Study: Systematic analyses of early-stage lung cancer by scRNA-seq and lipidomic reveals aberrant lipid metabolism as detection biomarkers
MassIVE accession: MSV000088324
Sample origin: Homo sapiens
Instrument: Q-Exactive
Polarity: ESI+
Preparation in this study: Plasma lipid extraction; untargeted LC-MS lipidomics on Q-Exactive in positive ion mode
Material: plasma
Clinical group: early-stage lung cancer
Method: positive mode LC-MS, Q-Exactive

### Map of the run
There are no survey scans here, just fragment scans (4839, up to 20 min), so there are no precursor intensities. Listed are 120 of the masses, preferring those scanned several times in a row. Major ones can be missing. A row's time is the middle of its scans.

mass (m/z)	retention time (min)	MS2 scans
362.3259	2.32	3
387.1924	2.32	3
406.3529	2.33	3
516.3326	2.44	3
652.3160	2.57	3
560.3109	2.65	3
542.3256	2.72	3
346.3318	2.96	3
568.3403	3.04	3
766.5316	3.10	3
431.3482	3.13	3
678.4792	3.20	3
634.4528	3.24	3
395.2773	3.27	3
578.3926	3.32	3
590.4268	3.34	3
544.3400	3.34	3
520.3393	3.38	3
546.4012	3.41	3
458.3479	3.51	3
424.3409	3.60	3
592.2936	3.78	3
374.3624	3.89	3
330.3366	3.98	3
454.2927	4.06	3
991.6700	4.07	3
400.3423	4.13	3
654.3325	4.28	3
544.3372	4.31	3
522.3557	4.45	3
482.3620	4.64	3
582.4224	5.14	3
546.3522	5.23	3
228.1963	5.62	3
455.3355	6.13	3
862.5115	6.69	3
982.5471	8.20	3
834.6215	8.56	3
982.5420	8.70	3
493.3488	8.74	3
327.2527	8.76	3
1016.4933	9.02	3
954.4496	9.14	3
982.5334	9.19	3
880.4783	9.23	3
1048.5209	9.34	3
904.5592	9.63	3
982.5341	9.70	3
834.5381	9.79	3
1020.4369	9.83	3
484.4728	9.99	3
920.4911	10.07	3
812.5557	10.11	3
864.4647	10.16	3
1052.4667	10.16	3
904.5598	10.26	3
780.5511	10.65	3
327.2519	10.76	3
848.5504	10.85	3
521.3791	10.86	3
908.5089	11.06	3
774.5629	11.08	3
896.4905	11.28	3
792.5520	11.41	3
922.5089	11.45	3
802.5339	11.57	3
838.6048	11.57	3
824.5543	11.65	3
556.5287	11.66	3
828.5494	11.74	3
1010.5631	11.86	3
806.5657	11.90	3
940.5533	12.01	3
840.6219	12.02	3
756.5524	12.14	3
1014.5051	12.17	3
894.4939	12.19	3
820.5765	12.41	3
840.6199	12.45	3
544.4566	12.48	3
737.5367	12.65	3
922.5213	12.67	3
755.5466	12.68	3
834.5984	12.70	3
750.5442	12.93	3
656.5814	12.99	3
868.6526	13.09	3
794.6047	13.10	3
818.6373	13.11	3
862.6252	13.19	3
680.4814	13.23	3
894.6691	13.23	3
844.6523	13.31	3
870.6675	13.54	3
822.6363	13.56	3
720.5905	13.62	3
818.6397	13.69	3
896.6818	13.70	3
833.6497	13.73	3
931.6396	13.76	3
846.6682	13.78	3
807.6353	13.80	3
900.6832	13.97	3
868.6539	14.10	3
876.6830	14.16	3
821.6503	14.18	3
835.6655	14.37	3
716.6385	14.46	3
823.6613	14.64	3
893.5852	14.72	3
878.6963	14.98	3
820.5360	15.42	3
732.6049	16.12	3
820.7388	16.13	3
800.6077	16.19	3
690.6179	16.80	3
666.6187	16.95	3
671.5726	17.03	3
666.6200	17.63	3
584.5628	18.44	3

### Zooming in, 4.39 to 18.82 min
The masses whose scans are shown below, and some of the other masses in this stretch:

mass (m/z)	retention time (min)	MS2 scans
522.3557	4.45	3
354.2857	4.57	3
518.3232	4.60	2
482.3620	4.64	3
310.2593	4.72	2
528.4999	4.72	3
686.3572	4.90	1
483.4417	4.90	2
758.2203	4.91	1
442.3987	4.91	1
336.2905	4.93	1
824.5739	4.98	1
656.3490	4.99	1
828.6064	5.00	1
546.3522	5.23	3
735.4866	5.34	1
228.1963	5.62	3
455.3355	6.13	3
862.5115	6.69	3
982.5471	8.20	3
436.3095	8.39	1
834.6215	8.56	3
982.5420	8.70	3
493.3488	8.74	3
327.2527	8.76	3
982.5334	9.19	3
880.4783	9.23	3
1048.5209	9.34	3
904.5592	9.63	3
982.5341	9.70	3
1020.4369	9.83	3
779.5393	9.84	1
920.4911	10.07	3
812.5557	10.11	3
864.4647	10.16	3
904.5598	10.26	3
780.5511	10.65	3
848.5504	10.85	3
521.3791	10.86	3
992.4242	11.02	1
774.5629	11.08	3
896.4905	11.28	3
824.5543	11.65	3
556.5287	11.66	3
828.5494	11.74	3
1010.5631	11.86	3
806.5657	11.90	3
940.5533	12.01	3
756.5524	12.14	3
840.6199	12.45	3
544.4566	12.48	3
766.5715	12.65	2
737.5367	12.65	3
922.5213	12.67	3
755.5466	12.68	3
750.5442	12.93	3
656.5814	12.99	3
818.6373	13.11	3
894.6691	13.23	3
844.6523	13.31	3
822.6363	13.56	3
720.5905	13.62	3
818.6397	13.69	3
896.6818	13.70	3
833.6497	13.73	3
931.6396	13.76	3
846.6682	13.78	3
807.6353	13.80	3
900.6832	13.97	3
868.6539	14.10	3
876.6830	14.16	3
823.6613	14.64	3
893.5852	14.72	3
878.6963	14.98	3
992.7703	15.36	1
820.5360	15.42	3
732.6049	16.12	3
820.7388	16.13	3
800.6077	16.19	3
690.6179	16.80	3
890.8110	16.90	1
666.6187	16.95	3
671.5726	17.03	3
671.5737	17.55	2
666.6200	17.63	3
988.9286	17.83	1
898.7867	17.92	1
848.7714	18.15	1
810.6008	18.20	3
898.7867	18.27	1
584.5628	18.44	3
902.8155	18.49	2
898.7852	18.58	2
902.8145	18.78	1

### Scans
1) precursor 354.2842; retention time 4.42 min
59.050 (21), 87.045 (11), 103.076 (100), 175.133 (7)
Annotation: Ion C17H40NO6+, likely [M+NH4]+ of C17H36O6; structure open. Class: Organooxygen compounds.
Peak formulas, by exact mass:
  m/z 59.050 C3H7O+
  m/z 87.045 C4H7O2+
  m/z 103.076 C5H11O2+
  m/z 175.133 C9H19O3+
Candidates for C17H36O6 [M+NH4]+, with the chance of each:
  CCCCOCCOCCOCOCCOCCOCCCC (42%)
  not listed (58%)

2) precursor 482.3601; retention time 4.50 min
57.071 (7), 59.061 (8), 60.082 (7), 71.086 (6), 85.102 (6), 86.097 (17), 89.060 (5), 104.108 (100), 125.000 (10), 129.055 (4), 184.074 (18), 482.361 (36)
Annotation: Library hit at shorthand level: LPC O-16:0 | C24H52NO6P | [M+H]+.
Peak formulas, by exact mass:
  m/z 57.071 C4H9+
  m/z 60.082 C3H10N+
  m/z 71.086 C5H11+
  m/z 85.102 C6H13+
  m/z 86.097 C5H12N+
  m/z 104.108 C5H14NO+
  m/z 125.000 C2H6O4P+
  m/z 184.074 C5H15NO4P+
  m/z 482.361 C24H53NO6P+ (precursor)

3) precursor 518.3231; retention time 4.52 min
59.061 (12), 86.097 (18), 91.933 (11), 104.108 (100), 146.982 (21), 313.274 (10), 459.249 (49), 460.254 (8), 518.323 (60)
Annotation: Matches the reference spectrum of LPC 16:0: C24H50NO7P, ion [M+Na]+.
Peak formulas, by exact mass:
  m/z 86.097 C5H12N+
  m/z 104.108 C5H14NO+
  m/z 146.982 C2H5NaO4P+
  m/z 313.274 C19H37O3+
  m/z 459.249 C21H41NaO7P+ (C3H9N lost)
  m/z 518.323 C24H50NNaO7P+ (precursor)

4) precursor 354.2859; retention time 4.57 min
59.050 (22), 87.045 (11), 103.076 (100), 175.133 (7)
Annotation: Ion C17H40NO6+, likely [M+NH4]+ of C17H36O6; structure open. Class: Organooxygen compounds.
Peak formulas, by exact mass:
  m/z 59.050 C3H7O+
  m/z 87.045 C4H7O2+
  m/z 103.076 C5H11O2+
  m/z 175.133 C9H19O3+
Candidates for C17H36O6 [M+NH4]+, with the chance of each:
  CCCCOCCOCCOCOCCOCCOCCCC (42%)
  not listed (58%)

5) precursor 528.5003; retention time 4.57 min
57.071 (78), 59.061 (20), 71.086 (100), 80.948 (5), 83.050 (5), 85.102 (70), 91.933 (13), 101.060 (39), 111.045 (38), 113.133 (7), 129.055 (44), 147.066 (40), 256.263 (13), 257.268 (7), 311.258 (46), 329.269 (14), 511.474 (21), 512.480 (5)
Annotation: Ion C32H66NO4+, likely [M+NH4]+ of C32H62O4; structure open.
Peak formulas, by exact mass:
  m/z 57.071 C4H9+
  m/z 71.086 C5H11+
  m/z 83.050 C5H7O+
  m/z 85.102 C6H13+
  m/z 101.060 C5H9O2+
  m/z 111.045 C6H7O2+
  m/z 113.133 C8H17+
  m/z 129.055 C6H9O3+
  m/z 147.066 C6H11O4+
  m/z 256.263 C16H34NO+
  m/z 329.269 C19H37O4+
  m/z 511.474 C32H63O4+ (NH3 lost)
Candidates for C32H62O4 [M+NH4]+, with the chance of each:
  bis(11-methyldodecyl) hexanedioate, CC(C)CCCCCCCCCCOC(=O)CCCCC(=O)OCCCCCCCCCCC(C)C (23%)
  ditridecyl hexanedioate, CCCCCCCCCCCCCOC(=O)CCCCC(=O)OCCCCCCCCCCCCC (6%)
  bis(3-butylnonyl) hexanedioate, CCCCCCC(CCCC)CCOC(=O)CCCCC(=O)OCCC(CCCC)CCCCCC (5%)
  not listed (66%)

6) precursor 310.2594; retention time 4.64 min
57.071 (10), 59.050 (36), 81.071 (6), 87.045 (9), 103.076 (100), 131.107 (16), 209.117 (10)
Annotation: Ion C15H36NO5+, likely [M+NH4]+ of C15H32O5; structure open. Class: Organooxygen compounds.
Peak formulas, by exact mass:
  m/z 57.071 C4H9+
  m/z 59.050 C3H7O+
  m/z 81.071 C6H9+
  m/z 87.045 C4H7O2+
  m/z 103.076 C5H11O2+
  m/z 131.107 C7H15O2+
Candidates for C15H32O5 [M+NH4]+, with the chance of each:
  CCCCOCCOCCOCOCCOCCCC (in silico) (19%)
  not listed (81%)

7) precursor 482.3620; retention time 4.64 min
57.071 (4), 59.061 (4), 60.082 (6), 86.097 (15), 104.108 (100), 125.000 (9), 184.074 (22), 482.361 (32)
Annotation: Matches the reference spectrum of LPC O-16:0: C24H52NO6P, ion [M+H]+.
Peak formulas, by exact mass:
  m/z 57.071 C4H9+
  m/z 60.082 C3H10N+
  m/z 86.097 C5H12N+
  m/z 104.108 C5H14NO+
  m/z 125.000 C2H6O4P+
  m/z 184.074 C5H15NO4P+
  m/z 482.361 C24H53NO6P+ (precursor)

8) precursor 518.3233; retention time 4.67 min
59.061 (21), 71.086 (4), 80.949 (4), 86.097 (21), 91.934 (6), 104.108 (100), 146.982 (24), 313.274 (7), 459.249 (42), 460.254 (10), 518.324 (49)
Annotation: [M+Na]+ of LPC 16:0, C24H50NO7P; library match, given at the level the spectrum supports. Branching and the place of the chain on the backbone are not determined.
Peak formulas, by exact mass:
  m/z 71.086 C5H11+
  m/z 86.097 C5H12N+
  m/z 104.108 C5H14NO+
  m/z 146.982 C2H5NaO4P+
  m/z 313.274 C19H37O3+
  m/z 459.249 C21H41NaO7P+ (C3H9N lost)
  m/z 518.324 C24H50NNaO7P+ (precursor)

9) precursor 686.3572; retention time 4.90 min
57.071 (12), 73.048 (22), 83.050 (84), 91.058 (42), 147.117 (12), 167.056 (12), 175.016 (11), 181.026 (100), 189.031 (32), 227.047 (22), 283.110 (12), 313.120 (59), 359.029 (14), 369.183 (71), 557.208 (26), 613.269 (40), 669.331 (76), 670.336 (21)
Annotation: Best ion formula, uncertain: C34H58NO9P2+.
Peak formulas, by exact mass:
  m/z 57.071 C4H9+
  m/z 83.050 C5H7O+
  m/z 147.117 C11H15+
  m/z 167.056 C5H11O6+
  m/z 175.016 C6H8O4P+
  m/z 181.026 C5H10O5P+
  m/z 189.031 C7H10O4P+
  m/z 227.047 C10H12O4P+
  m/z 283.110 C14H20O4P+
  m/z 313.120 C15H22O5P+
  m/z 369.183 C19H30O5P+
  m/z 557.208 C26H39O9P2+
  m/z 613.269 C30H47O9P2+ (C4H11N lost)
  m/z 669.331 C34H55O9P2+ (NH3 lost)

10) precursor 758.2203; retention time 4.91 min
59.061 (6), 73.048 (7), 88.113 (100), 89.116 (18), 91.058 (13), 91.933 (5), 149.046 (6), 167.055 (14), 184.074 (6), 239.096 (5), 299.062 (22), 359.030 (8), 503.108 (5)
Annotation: Fragments with one fitting formula: 88.113 C5H14N+, 59.061 C2H7N2+. Formula: undetermined. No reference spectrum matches.

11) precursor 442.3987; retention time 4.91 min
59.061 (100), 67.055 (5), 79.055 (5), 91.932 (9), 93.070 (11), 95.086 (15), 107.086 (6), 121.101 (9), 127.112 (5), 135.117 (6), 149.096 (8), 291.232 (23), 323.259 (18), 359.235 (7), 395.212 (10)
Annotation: Best ion formula, uncertain: C27H53O4+. What was isolated is the M+1 isotope of that ion.

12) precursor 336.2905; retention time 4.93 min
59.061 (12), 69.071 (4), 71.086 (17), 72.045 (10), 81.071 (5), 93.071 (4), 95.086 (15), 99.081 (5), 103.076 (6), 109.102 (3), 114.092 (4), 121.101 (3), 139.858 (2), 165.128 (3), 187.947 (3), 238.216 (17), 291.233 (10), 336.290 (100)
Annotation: Losses from the precursor: C2H7N to 291.233. Fragments with one fitting formula: 121.101 C9H13+, 109.102 C8H13+, 95.086 C7H11+, 93.071 C7H9+, 81.071 C6H9+, 72.045 C3H6NO+, 71.086 C5H11+, 69.071 C5H9+, 59.061 C2H7N2+. Formula: undetermined. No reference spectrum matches.

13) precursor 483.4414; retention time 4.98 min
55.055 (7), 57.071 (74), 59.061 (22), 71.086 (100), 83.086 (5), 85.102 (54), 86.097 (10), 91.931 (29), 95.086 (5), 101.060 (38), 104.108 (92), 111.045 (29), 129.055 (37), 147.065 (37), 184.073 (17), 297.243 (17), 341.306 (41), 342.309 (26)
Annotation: Fragments with one fitting formula: 104.108 C5H14NO+, 95.086 C7H11+, 86.097 C5H12N+, 85.102 C6H13+, 83.086 C6H11+, 71.086 C5H11+, 59.061 C2H7N2+, 57.071 C4H9+, 55.055 C4H7+. Formula: undetermined. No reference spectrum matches.

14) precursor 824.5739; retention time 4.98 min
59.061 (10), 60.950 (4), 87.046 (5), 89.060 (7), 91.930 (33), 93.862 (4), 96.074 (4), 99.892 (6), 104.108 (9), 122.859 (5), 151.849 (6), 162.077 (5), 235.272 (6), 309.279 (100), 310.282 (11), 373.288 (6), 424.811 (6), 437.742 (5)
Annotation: Fragments with one fitting formula: 104.108 C5H14NO+, 89.060 C4H9O2+, 59.061 C2H7N2+. Formula: undetermined. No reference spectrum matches.

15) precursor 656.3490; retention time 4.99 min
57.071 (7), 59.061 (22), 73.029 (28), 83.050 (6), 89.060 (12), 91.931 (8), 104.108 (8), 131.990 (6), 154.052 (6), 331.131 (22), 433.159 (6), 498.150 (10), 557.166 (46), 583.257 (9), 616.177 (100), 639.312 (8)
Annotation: Fragments with one fitting formula: 104.108 C5H14NO+, 89.060 C4H9O2+, 73.029 C3H5O2+, 59.061 C2H7N2+, 57.071 C4H9+. Formula: undetermined. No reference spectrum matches.

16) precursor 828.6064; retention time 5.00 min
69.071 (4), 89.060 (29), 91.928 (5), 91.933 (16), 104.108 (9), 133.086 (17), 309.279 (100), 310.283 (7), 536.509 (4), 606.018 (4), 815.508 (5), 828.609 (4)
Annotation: Tentatively CCCCCCCCC=CCCCCCCCC(=O)OCCOCCOCCOCCOCCOCCOCCOCCOCCOCCOCCOCCO or a related isomer (C42H82O14, [M+NH4]+).
Peak formulas, by exact mass:
  m/z 69.071 C5H9+
  m/z 89.060 C4H9O2+
  m/z 133.086 C6H13O3+
  m/z 309.279 C20H37O2+
  m/z 828.609 C42H86NO14+ (precursor)

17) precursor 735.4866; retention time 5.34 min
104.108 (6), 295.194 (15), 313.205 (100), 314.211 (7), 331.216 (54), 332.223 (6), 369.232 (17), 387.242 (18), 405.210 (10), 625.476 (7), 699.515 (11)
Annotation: Losses from the precursor: HCl to 699.515. Fragments with one fitting formula: 104.108 C5H14NO+. Formula: undetermined. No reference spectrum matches.

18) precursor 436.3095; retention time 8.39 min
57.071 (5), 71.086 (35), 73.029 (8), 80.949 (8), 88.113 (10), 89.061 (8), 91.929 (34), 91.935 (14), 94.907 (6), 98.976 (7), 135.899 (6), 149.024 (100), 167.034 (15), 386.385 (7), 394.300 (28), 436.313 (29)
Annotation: Losses from the precursor: C2H2O to 394.300. Fragments with one fitting formula: 89.061 C4H9O2+, 88.113 C5H14N+, 73.029 C3H5O2+, 71.086 C5H11+, 57.071 C4H9+. Formula: undetermined. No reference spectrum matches.

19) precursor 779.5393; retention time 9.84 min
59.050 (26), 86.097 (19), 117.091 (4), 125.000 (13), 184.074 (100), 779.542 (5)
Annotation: A weak lead: PC 36:6, C44H76NO8P, [M+H]+. What was isolated is the M+1 isotope of that ion.

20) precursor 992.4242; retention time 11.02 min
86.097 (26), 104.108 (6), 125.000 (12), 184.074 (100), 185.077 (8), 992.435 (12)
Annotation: Fragments with one fitting formula: 104.108 C5H14NO+, 86.097 C5H12N+. Formula: undetermined. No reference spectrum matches.

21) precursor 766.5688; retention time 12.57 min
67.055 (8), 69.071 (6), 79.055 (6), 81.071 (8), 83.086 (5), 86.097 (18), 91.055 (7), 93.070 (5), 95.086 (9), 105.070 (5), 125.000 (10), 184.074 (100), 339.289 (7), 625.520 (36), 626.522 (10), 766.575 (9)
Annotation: The ion is C44H81NO7P+.
Peak formulas, by exact mass:
  m/z 67.055 C5H7+
  m/z 69.071 C5H9+
  m/z 79.055 C6H7+
  m/z 81.071 C6H9+
  m/z 83.086 C6H11+
  m/z 86.097 C5H12N+
  m/z 91.055 C7H7+
  m/z 93.070 C7H9+
  m/z 95.086 C7H11+
  m/z 105.070 C8H9+
  m/z 125.000 C2H6O4P+
  m/z 184.074 C5H15NO4P+
  m/z 339.289 C21H39O3+
  m/z 766.575 C44H81NO7P+ (precursor)

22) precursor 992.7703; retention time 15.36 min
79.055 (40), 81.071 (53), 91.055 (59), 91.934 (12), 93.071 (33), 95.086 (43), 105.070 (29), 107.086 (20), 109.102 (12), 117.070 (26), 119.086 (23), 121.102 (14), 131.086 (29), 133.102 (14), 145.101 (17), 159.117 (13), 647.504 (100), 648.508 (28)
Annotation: Lipid: TG 62:14 (C65H98O6, [M+NH4]+). Sum composition; the individual chains are not resolved.
Peak formulas, by exact mass:
  m/z 79.055 C6H7+
  m/z 81.071 C6H9+
  m/z 91.055 C7H7+
  m/z 93.071 C7H9+
  m/z 95.086 C7H11+
  m/z 105.070 C8H9+
  m/z 107.086 C8H11+
  m/z 109.102 C8H13+
  m/z 117.070 C9H9+
  m/z 119.086 C9H11+
  m/z 121.102 C9H13+
  m/z 131.086 C10H11+
  m/z 133.102 C10H13+
  m/z 145.101 C11H13+
  m/z 159.117 C12H15+
  m/z 647.504 C43H67O4+

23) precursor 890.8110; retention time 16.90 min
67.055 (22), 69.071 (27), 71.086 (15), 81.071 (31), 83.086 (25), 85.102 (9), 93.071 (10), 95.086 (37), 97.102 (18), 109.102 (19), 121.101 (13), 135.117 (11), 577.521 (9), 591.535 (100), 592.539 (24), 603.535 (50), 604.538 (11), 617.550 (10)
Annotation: Ion C56H108NO6+, likely [M+NH4]+ of C56H104O6; structure open.
Peak formulas, by exact mass:
  m/z 67.055 C5H7+
  m/z 69.071 C5H9+
  m/z 71.086 C5H11+
  m/z 81.071 C6H9+
  m/z 83.086 C6H11+
  m/z 85.102 C6H13+
  m/z 93.071 C7H9+
  m/z 95.086 C7H11+
  m/z 97.102 C7H13+
  m/z 109.102 C8H13+
  m/z 121.101 C9H13+
  m/z 135.117 C10H15+
  m/z 577.521 C37H69O4+
  m/z 591.535 C38H71O4+
  m/z 603.535 C39H71O4+
  m/z 617.550 C40H73O4+

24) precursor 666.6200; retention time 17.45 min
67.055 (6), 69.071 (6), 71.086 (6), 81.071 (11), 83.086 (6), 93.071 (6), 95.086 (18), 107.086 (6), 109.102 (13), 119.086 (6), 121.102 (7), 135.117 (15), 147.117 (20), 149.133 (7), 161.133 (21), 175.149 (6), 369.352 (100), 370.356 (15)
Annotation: Lipid: CE 18:2 (C45H76O2, [M+NH4]+). The chain is known only by its carbons and double bonds.
Peak formulas, by exact mass:
  m/z 67.055 C5H7+
  m/z 69.071 C5H9+
  m/z 71.086 C5H11+
  m/z 81.071 C6H9+
  m/z 83.086 C6H11+
  m/z 93.071 C7H9+
  m/z 95.086 C7H11+
  m/z 107.086 C8H11+
  m/z 109.102 C8H13+
  m/z 119.086 C9H11+
  m/z 121.102 C9H13+
  m/z 135.117 C10H15+
  m/z 147.117 C11H15+
  m/z 149.133 C11H17+
  m/z 161.133 C12H17+
  m/z 175.149 C13H19+
  m/z 369.352 C27H45+

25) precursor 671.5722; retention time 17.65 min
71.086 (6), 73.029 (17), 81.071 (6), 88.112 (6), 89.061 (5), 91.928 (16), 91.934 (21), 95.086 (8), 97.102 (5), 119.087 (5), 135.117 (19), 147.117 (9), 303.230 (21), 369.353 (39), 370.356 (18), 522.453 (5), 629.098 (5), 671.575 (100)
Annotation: This mass peaks at the same time as that of scan 24, and the two masses fit one molecule, C45H76O2, as [M+NH4]+ there and [M+Na]+ here. [M+Na]+ of CE 18:2, C45H76O2. Another ion of the same compound would help confirm this.
Peak formulas, by exact mass:
  m/z 71.086 C5H11+
  m/z 73.029 C3H5O2+
  m/z 81.071 C6H9+
  m/z 95.086 C7H11+
  m/z 97.102 C7H13+
  m/z 119.087 C9H11+
  m/z 135.117 C10H15+
  m/z 147.117 C11H15+
  m/z 303.230 C18H32NaO2+
  m/z 671.575 C45H76NaO2+ (precursor)

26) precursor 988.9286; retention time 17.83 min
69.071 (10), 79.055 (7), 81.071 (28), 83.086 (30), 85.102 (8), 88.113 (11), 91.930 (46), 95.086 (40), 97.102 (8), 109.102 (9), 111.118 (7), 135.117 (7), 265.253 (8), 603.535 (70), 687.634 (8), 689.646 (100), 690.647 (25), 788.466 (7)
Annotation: The ion is C63H122NO6+.
Peak formulas, by exact mass:
  m/z 69.071 C5H9+
  m/z 79.055 C6H7+
  m/z 81.071 C6H9+
  m/z 83.086 C6H11+
  m/z 85.102 C6H13+
  m/z 95.086 C7H11+
  m/z 97.102 C7H13+
  m/z 109.102 C8H13+
  m/z 111.118 C8H15+
  m/z 135.117 C10H15+
  m/z 265.253 C18H33O+
  m/z 603.535 C39H71O4+
  m/z 687.634 C45H83O4+
  m/z 689.646 C45H85O4+
  m/z 690.647 C44H84NO4+

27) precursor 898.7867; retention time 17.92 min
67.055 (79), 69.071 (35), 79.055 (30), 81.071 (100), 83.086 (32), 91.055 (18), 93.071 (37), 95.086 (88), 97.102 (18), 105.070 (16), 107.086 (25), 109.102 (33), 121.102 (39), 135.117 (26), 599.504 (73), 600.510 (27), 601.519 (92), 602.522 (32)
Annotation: The ion is C57H104NO6+. Class: Glycerolipids.
Peak formulas, by exact mass:
  m/z 67.055 C5H7+
  m/z 69.071 C5H9+
  m/z 79.055 C6H7+
  m/z 81.071 C6H9+
  m/z 83.086 C6H11+
  m/z 91.055 C7H7+
  m/z 93.071 C7H9+
  m/z 95.086 C7H11+
  m/z 97.102 C7H13+
  m/z 105.070 C8H9+
  m/z 107.086 C8H11+
  m/z 109.102 C8H13+
  m/z 121.102 C9H13+
  m/z 135.117 C10H15+
  m/z 599.504 C39H67O4+
  m/z 601.519 C39H69O4+

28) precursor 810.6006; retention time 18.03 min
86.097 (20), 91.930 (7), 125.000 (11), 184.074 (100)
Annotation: Fragments are those of a phosphatidylcholine. Mass fits PC 38:4, C46H84NO8P, as [M+H]+.
Peak formulas, by exact mass:
  m/z 86.097 C5H12N+
  m/z 125.000 C2H6O4P+
  m/z 184.074 C5H15NO4P+

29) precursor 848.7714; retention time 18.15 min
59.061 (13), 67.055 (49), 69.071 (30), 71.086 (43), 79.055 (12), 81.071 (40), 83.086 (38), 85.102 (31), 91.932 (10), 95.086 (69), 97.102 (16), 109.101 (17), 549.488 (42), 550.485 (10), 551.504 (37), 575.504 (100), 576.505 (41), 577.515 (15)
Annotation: The ion is C53H102NO6+.
Peak formulas, by exact mass:
  m/z 67.055 C5H7+
  m/z 69.071 C5H9+
  m/z 71.086 C5H11+
  m/z 79.055 C6H7+
  m/z 81.071 C6H9+
  m/z 83.086 C6H11+
  m/z 85.102 C6H13+
  m/z 95.086 C7H11+
  m/z 97.102 C7H13+
  m/z 109.101 C8H13+
  m/z 549.488 C35H65O4+
  m/z 550.485 C34H64NO4+
  m/z 551.504 C35H67O4+
  m/z 575.504 C37H67O4+

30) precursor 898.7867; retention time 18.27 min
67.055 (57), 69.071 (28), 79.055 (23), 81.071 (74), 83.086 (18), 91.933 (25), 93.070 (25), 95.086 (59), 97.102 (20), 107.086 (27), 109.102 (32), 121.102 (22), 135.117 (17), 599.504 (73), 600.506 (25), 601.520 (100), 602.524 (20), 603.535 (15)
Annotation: The ion is C57H104NO6+.
Peak formulas, by exact mass:
  m/z 67.055 C5H7+
  m/z 69.071 C5H9+
  m/z 79.055 C6H7+
  m/z 81.071 C6H9+
  m/z 83.086 C6H11+
  m/z 93.070 C7H9+
  m/z 95.086 C7H11+
  m/z 97.102 C7H13+
  m/z 107.086 C8H11+
  m/z 109.102 C8H13+
  m/z 121.102 C9H13+
  m/z 135.117 C10H15+
  m/z 599.504 C39H67O4+
  m/z 601.520 C39H69O4+
  m/z 603.535 C39H71O4+

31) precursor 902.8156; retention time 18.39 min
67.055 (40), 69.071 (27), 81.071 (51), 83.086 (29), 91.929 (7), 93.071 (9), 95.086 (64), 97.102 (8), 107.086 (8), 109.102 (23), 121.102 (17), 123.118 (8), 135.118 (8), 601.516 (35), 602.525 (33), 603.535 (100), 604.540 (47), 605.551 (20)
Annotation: triacylglycerol; TG 54:3; C57H104O6; [M+NH4]+.
Peak formulas, by exact mass:
  m/z 67.055 C5H7+
  m/z 69.071 C5H9+
  m/z 81.071 C6H9+
  m/z 83.086 C6H11+
  m/z 93.071 C7H9+
  m/z 95.086 C7H11+
  m/z 97.102 C7H13+
  m/z 107.086 C8H11+
  m/z 109.102 C8H13+
  m/z 121.102 C9H13+
  m/z 123.118 C9H15+
  m/z 135.118 C10H15+
  m/z 603.535 C39H71O4+
  m/z 605.551 C39H73O4+

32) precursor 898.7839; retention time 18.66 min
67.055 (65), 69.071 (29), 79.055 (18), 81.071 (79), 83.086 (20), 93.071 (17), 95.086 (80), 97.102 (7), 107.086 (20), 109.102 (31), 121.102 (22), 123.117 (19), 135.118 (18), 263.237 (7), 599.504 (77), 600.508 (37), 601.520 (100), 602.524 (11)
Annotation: [M+NH4]+ of TG 54:5, C57H100O6 (rule-based lipid annotation). Sum composition; the individual chains are not resolved.
Peak formulas, by exact mass:
  m/z 67.055 C5H7+
  m/z 69.071 C5H9+
  m/z 79.055 C6H7+
  m/z 81.071 C6H9+
  m/z 83.086 C6H11+
  m/z 93.071 C7H9+
  m/z 95.086 C7H11+
  m/z 97.102 C7H13+
  m/z 107.086 C8H11+
  m/z 109.102 C8H13+
  m/z 121.102 C9H13+
  m/z 123.117 C9H15+
  m/z 135.118 C10H15+
  m/z 263.237 C18H31O+
  m/z 599.504 C39H67O4+
  m/z 601.520 C39H69O4+

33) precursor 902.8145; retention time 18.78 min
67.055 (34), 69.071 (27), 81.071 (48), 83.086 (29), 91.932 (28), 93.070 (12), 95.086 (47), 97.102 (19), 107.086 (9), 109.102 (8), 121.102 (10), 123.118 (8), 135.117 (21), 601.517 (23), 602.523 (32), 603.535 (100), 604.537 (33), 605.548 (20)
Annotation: The ion is C57H108NO6+. Class: Glycerolipids.
Peak formulas, by exact mass:
  m/z 67.055 C5H7+
  m/z 69.071 C5H9+
  m/z 81.071 C6H9+
  m/z 83.086 C6H11+
  m/z 93.070 C7H9+
  m/z 95.086 C7H11+
  m/z 97.102 C7H13+
  m/z 107.086 C8H11+
  m/z 109.102 C8H13+
  m/z 121.102 C9H13+
  m/z 123.118 C9H15+
  m/z 135.117 C10H15+
  m/z 603.535 C39H71O4+

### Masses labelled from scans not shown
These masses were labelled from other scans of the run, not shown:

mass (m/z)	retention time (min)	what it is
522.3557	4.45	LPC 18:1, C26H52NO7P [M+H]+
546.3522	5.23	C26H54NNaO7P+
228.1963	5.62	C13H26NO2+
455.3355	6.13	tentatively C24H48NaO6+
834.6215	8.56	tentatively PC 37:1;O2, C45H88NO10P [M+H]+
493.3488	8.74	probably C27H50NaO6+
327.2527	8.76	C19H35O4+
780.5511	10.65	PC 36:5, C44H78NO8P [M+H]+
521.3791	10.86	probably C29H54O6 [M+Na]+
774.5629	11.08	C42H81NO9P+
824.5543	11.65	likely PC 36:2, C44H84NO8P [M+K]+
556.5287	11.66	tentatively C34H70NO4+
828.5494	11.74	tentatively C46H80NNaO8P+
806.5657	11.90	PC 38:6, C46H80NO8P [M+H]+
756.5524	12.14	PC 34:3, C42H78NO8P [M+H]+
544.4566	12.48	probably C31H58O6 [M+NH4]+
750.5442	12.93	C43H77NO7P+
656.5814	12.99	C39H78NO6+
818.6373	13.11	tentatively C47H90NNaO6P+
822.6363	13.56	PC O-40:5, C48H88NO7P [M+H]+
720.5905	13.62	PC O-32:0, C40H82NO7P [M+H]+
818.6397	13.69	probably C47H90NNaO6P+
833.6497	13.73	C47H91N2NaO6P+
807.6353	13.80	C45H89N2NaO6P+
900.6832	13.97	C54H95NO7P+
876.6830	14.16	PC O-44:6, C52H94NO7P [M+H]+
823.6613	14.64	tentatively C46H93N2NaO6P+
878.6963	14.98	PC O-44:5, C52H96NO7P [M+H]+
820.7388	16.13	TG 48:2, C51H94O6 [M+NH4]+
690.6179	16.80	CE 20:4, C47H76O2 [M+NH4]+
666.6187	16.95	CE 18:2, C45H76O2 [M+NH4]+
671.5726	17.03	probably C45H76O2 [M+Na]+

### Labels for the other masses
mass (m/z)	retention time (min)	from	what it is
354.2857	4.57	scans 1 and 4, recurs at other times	probably C17H36O6 [M+NH4]+ (perhaps background, or a peak's tail)
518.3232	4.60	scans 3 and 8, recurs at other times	putatively LPC 16:0, C24H50NO7P [M+Na]+ (perhaps background, or a peak's tail)
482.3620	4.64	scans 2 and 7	putatively LPC O-16:0, C24H52NO6P [M+H]+
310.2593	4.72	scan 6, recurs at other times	probably C15H32O5 [M+NH4]+ (perhaps background, or a peak's tail)
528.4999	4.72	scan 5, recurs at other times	probably C32H62O4 [M+NH4]+ (perhaps background, or a peak's tail)
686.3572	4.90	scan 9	tentatively C34H58NO9P2+
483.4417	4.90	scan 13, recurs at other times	unknown (perhaps background, or a peak's tail)
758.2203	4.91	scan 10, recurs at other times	unknown (perhaps background, or a peak's tail)
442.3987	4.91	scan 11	perhaps an isotope peak of C27H53O4+
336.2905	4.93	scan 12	unknown
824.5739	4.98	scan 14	unknown
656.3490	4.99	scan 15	unknown
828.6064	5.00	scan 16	tentatively CCCCCCCCC=CCCCCCCCC(=O)OCCOCCOCCOCCOCCOCCOCCOCCOCCOCCOCCOCCO or an isomer, C42H82O14 [M+NH4]+, usually a lab contaminant
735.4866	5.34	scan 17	unknown
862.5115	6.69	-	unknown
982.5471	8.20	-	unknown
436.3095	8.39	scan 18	unknown
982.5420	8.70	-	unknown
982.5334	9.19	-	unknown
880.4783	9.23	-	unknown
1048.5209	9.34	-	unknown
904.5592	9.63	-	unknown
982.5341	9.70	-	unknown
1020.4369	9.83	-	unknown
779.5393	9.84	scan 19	perhaps an isotope peak of C44H77NO8P+
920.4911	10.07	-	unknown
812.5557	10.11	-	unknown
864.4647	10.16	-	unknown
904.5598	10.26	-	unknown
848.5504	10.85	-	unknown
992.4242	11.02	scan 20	unknown
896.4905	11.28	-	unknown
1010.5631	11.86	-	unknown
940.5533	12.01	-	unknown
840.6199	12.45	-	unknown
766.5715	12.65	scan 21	C44H81NO7P+
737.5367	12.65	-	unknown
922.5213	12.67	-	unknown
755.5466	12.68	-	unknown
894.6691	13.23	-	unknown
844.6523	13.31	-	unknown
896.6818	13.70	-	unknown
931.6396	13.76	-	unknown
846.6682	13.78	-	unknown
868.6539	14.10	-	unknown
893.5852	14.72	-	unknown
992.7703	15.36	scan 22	TG 62:14, C65H98O6 [M+NH4]+
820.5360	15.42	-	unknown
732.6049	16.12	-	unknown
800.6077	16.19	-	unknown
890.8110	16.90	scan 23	probably C56H104O6 [M+NH4]+
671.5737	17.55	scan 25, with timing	probably [M+Na]+ of the molecule that gives 666.6200 (CE 18:2)
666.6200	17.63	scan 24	CE 18:2, C45H76O2 [M+NH4]+
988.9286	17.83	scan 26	C63H122NO6+
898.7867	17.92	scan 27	C57H104NO6+
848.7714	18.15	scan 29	C53H102NO6+
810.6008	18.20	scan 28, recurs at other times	PC 38:4, C46H84NO8P [M+H]+ (perhaps background, or a peak's tail)
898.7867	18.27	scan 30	C57H104NO6+
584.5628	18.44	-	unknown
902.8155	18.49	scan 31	TG 54:3, C57H104O6 [M+NH4]+
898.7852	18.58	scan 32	TG 54:5, C57H100O6 [M+NH4]+
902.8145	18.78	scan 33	C57H108NO6+

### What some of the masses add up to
- At 17.63 min, 2 masses probably come from one molecule, CE 18:2 (C45H76O2): 666.6200 [M+NH4]+ and 671.5737 [M+Na]+.